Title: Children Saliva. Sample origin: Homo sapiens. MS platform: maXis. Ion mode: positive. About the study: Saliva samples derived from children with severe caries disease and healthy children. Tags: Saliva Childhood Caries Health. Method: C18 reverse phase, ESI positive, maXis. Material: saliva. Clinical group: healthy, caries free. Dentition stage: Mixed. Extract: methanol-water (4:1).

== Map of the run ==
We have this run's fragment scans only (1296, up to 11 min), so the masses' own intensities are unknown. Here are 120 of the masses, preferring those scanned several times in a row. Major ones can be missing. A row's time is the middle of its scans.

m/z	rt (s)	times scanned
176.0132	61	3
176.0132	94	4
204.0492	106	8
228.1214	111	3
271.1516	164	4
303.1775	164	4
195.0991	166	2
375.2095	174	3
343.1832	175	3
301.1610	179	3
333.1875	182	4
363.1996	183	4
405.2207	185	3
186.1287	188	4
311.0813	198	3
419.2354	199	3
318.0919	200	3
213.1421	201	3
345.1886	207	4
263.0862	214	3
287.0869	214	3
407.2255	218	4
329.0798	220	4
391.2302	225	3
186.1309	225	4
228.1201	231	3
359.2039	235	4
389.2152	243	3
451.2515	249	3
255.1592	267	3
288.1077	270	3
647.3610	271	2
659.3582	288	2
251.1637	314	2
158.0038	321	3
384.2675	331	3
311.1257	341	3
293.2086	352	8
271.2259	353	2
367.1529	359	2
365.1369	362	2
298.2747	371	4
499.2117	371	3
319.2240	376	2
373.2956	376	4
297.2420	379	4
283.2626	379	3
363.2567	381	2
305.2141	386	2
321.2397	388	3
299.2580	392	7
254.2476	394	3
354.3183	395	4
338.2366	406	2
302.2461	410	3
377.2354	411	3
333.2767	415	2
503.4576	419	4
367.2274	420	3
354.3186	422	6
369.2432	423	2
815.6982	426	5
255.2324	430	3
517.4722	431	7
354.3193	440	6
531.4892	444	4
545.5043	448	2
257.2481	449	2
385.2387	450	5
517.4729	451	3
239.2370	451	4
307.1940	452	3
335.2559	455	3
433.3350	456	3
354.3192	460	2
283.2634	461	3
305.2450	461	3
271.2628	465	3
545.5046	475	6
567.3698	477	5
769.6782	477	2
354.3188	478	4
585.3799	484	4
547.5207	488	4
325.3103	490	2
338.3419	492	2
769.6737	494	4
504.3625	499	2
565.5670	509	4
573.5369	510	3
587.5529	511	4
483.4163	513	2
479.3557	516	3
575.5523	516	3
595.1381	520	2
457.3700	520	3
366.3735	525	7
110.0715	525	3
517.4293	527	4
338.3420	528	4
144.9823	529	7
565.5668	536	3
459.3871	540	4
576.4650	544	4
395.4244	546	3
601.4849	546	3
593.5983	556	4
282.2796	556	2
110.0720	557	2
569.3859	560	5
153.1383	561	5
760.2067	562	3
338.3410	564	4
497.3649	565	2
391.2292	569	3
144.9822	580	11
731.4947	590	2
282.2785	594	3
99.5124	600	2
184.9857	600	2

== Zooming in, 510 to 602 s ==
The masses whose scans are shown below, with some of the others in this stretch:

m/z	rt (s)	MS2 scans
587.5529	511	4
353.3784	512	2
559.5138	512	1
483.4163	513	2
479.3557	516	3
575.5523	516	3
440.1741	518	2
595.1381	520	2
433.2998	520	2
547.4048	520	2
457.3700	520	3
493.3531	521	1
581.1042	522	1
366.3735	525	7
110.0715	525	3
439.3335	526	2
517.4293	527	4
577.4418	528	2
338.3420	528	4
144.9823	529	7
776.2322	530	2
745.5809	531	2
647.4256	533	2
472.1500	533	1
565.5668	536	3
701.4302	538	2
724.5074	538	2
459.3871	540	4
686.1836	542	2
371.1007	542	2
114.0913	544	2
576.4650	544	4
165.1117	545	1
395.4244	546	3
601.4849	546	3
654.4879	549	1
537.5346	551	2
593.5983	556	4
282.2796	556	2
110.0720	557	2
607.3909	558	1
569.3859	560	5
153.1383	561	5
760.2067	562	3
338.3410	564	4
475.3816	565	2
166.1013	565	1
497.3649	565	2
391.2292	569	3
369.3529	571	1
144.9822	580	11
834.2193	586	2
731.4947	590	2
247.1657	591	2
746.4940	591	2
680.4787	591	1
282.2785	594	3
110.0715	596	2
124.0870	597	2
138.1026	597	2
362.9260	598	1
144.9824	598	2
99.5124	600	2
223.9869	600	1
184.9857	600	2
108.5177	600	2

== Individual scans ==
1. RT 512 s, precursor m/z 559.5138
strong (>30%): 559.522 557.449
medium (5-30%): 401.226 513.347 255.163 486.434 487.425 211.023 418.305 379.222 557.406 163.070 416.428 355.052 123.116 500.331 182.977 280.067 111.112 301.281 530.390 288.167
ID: No confident formula. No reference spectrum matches.

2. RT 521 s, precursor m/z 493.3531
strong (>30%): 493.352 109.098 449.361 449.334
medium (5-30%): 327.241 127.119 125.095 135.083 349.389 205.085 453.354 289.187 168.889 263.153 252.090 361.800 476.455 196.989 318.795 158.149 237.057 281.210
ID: Ion formula probably C27H50NaO6+. This scan alone may not settle the call. Much of the strong signal is not assigned to this ion.

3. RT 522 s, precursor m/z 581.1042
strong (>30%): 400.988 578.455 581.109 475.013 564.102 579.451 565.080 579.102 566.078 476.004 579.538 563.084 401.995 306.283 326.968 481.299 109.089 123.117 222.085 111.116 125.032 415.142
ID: Small ions: 123.117 C9H15+, 111.116 C8H15+. No confident formula. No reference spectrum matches.

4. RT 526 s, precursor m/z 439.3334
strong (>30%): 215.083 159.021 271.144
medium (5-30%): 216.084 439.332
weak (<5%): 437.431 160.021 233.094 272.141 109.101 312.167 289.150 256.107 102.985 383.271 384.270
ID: Likely formula C26H47O3P ([M+H]+, ion C26H48O3P+). Estimated probability 0.96. Class: Benzene and substituted derivatives.
Peak formulas, by exact mass: 439.332 = C26H48O3P+ (precursor) | 271.144 = C14H24O3P+ | 215.083 = C10H16O3P+ | 159.021 = C6H8O3P+
Candidates for C26H47O3P [M+H]+, with the chance of each: (2,4-ditert-butylphenyl) dodecyl hydrogen phosphite, CCCCCCCCCCCCOP(O)Oc1ccc(C(C)(C)C)cc1C(C)(C)C, p=46% | [dodecoxy(octoxy)phosphoryl]benzene, CCCCCCCCCCCCOP(=O)(OCCCCCCCC)c1ccccc1, p=4% | something else, p=50%

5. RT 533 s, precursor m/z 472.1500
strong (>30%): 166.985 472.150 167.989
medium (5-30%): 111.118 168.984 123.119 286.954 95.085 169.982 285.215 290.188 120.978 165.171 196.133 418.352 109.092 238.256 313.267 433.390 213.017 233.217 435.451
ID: Small ions: 111.118 C8H15+, 95.085 C7H11+. No confident formula. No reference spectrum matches.

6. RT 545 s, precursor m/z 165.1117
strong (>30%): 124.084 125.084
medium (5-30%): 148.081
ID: Ion formula probably C6H14N4Na+. This spectrum alone may not be enough to confirm it. Estimated probability 0.73.
Peak formulas, by exact mass: 124.084 = C4H11N3Na+ (C2H3N lost)

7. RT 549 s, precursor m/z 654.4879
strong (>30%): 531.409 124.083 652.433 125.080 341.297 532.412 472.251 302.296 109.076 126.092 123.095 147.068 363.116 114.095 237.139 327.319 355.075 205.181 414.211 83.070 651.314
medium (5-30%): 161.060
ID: Small ions: 126.092 C7H12NO+, 109.076 C6H9N2+. No confident formula. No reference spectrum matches.

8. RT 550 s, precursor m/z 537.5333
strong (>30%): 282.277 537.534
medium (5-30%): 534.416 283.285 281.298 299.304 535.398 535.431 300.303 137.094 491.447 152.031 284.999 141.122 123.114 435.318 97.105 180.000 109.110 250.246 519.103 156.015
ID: Ion formula probably C34H69N2O2+. This scan alone may not settle the call.

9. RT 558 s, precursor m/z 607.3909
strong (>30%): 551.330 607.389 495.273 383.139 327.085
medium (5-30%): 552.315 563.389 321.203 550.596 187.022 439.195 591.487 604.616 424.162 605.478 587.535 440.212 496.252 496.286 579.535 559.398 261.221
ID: Losses from the precursor: C4H8 to 551.330. No confident formula. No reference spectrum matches.

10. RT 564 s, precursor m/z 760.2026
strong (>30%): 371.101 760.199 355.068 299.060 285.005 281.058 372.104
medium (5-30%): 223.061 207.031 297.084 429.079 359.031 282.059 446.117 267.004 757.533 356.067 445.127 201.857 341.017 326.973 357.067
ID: Likely siloxane background ion. This scan alone may not settle the call. Estimated probability 0.93.

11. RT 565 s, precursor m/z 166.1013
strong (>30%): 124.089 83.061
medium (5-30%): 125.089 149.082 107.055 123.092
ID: Losses from the precursor: C2H2O to 124.089. No confident formula. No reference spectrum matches.

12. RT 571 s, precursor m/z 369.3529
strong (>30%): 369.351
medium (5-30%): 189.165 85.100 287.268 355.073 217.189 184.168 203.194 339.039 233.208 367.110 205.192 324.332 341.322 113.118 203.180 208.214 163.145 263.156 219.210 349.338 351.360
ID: Composition C27H45+; not identified further. This scan alone may not settle the call.

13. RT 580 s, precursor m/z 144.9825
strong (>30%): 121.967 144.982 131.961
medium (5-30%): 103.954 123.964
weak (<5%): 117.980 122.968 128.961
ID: Likely inorganic or metal-containing ion. Estimated probability 0.80.

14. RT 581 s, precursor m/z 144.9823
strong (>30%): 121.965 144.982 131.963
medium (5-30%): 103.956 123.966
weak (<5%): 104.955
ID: Reads as iron adduct ion (FeC3H7NO2+). This scan alone may not settle the call. Estimated probability 0.84.

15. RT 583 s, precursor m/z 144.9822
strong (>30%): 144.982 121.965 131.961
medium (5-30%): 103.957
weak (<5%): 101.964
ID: Likely inorganic or metal-containing ion. Estimated probability 0.80.

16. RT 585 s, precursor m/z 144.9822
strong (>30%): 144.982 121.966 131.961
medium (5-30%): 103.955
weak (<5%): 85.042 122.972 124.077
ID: Likely inorganic or metal-containing ion. Estimated probability 0.80.

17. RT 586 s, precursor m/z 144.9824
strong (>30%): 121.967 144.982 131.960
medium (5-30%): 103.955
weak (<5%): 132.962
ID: Likely inorganic or metal-containing ion. Estimated probability 0.80.

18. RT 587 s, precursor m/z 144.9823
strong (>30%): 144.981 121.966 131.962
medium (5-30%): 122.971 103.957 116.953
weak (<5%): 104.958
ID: Reads as iron adduct ion (FeC3H7NO2+). This scan alone may not settle the call. Estimated probability 0.91.

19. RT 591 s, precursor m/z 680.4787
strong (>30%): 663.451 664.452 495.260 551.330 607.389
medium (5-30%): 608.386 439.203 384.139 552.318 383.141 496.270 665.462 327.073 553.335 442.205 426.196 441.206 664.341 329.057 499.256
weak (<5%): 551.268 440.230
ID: Composition C42H67NO4P+; not identified further. Estimated probability 0.94.
Peak formulas, by exact mass: 664.452 = C41H63NO4P+ (CH4 lost) | 663.451 = C42H64O4P+ (NH3 lost) | 608.386 = C37H55NO4P+ (C5H12 lost) | 607.389 = C38H56O4P+ (C4H11N lost) | 551.330 = C34H48O4P+ | 496.270 = C30H41O4P+• | 439.203 = C26H32O4P+ | 383.141 = C22H24O4P+

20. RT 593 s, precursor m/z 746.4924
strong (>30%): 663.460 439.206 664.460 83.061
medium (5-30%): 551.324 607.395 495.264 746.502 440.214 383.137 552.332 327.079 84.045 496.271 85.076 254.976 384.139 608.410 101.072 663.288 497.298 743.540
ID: Small ions: 101.072 C4H9N2O+, 85.076 C4H9N2+, 83.061 C4H7N2+. No confident formula. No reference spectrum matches.

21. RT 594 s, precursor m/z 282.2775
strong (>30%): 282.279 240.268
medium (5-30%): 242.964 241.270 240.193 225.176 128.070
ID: Composition C18H36NO+; not identified further. This scan alone may not settle the call.

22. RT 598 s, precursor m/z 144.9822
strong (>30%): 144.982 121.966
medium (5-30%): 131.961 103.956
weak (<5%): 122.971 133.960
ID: Ion formula probably C2H7ClO3P+. This scan alone may not settle the call. Much of the strong signal is not assigned to this ion.

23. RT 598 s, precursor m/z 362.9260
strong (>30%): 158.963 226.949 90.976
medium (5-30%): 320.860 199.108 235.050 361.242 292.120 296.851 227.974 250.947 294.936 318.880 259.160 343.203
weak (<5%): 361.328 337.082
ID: Likely salt cluster ion. Estimated probability 0.80.

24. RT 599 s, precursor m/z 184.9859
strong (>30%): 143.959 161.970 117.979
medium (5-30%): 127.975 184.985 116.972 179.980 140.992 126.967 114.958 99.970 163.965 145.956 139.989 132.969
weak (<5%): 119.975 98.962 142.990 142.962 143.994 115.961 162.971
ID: Likely inorganic or metal-containing ion. Estimated probability 0.80.

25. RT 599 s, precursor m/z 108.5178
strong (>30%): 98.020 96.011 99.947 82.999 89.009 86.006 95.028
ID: Likely inorganic or metal-containing ion. This scan alone may not settle the call. Estimated probability 0.76.

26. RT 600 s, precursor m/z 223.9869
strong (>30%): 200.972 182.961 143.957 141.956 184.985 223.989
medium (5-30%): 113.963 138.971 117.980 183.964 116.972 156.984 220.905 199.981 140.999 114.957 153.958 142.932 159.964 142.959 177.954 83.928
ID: Likely inorganic or metal-containing ion. This scan alone may not settle the call. Estimated probability 0.77.

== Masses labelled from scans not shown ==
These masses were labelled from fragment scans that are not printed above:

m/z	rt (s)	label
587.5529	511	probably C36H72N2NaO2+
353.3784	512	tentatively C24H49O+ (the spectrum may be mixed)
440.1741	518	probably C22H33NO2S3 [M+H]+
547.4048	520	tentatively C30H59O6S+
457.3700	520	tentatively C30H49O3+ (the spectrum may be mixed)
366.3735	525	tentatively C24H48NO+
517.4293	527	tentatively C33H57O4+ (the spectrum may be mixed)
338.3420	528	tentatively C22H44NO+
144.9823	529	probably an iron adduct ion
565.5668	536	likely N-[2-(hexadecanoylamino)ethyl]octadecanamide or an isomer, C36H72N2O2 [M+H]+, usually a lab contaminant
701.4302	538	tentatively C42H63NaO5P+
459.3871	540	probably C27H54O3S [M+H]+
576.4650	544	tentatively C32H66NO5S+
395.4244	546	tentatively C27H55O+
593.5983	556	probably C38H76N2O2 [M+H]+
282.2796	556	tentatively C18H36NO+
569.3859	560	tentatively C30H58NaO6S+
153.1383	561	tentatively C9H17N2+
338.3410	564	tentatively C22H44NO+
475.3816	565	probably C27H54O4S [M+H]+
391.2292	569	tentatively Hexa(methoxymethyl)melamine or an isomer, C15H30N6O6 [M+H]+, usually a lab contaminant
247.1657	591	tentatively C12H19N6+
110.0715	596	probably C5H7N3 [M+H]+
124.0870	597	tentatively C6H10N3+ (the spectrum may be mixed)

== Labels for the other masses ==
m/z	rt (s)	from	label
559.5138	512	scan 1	unknown
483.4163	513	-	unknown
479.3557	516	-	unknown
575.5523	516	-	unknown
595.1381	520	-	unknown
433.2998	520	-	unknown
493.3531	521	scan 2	tentatively C27H50NaO6+ (the spectrum may be mixed)
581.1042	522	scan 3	unknown
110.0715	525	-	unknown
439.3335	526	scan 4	probably C26H47O3P [M+H]+
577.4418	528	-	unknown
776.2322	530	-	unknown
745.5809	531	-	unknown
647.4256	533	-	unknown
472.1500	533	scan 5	unknown
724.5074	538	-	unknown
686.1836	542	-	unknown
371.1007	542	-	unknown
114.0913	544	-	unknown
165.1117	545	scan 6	tentatively C6H14N4Na+
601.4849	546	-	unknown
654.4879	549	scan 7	unknown
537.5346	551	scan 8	tentatively C34H69N2O2+
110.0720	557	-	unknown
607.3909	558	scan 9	unknown
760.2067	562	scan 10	probably a siloxane background ion
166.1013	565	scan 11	unknown
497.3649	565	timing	probably [M+Na]+ of the molecule that gives 475.3816 (C27H54O4S)
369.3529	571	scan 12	probably C27H45+
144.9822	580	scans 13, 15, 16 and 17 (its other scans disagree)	probably an inorganic or metal-containing ion
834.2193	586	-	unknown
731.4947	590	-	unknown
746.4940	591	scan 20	unknown
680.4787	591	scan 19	C42H67NO4P+
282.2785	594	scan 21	probably C18H36NO+
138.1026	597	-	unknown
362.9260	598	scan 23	probably a salt cluster ion
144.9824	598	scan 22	tentatively C2H7ClO3P+ (the spectrum may be mixed)
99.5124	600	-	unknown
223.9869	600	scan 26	probably an inorganic or metal-containing ion
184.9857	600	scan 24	probably an inorganic or metal-containing ion
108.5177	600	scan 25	probably an inorganic or metal-containing ion

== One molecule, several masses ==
- At 565 s, 2 masses probably come from one molecule, C27H54O4S: 475.3816 [M+H]+ and 497.3649 [M+Na]+.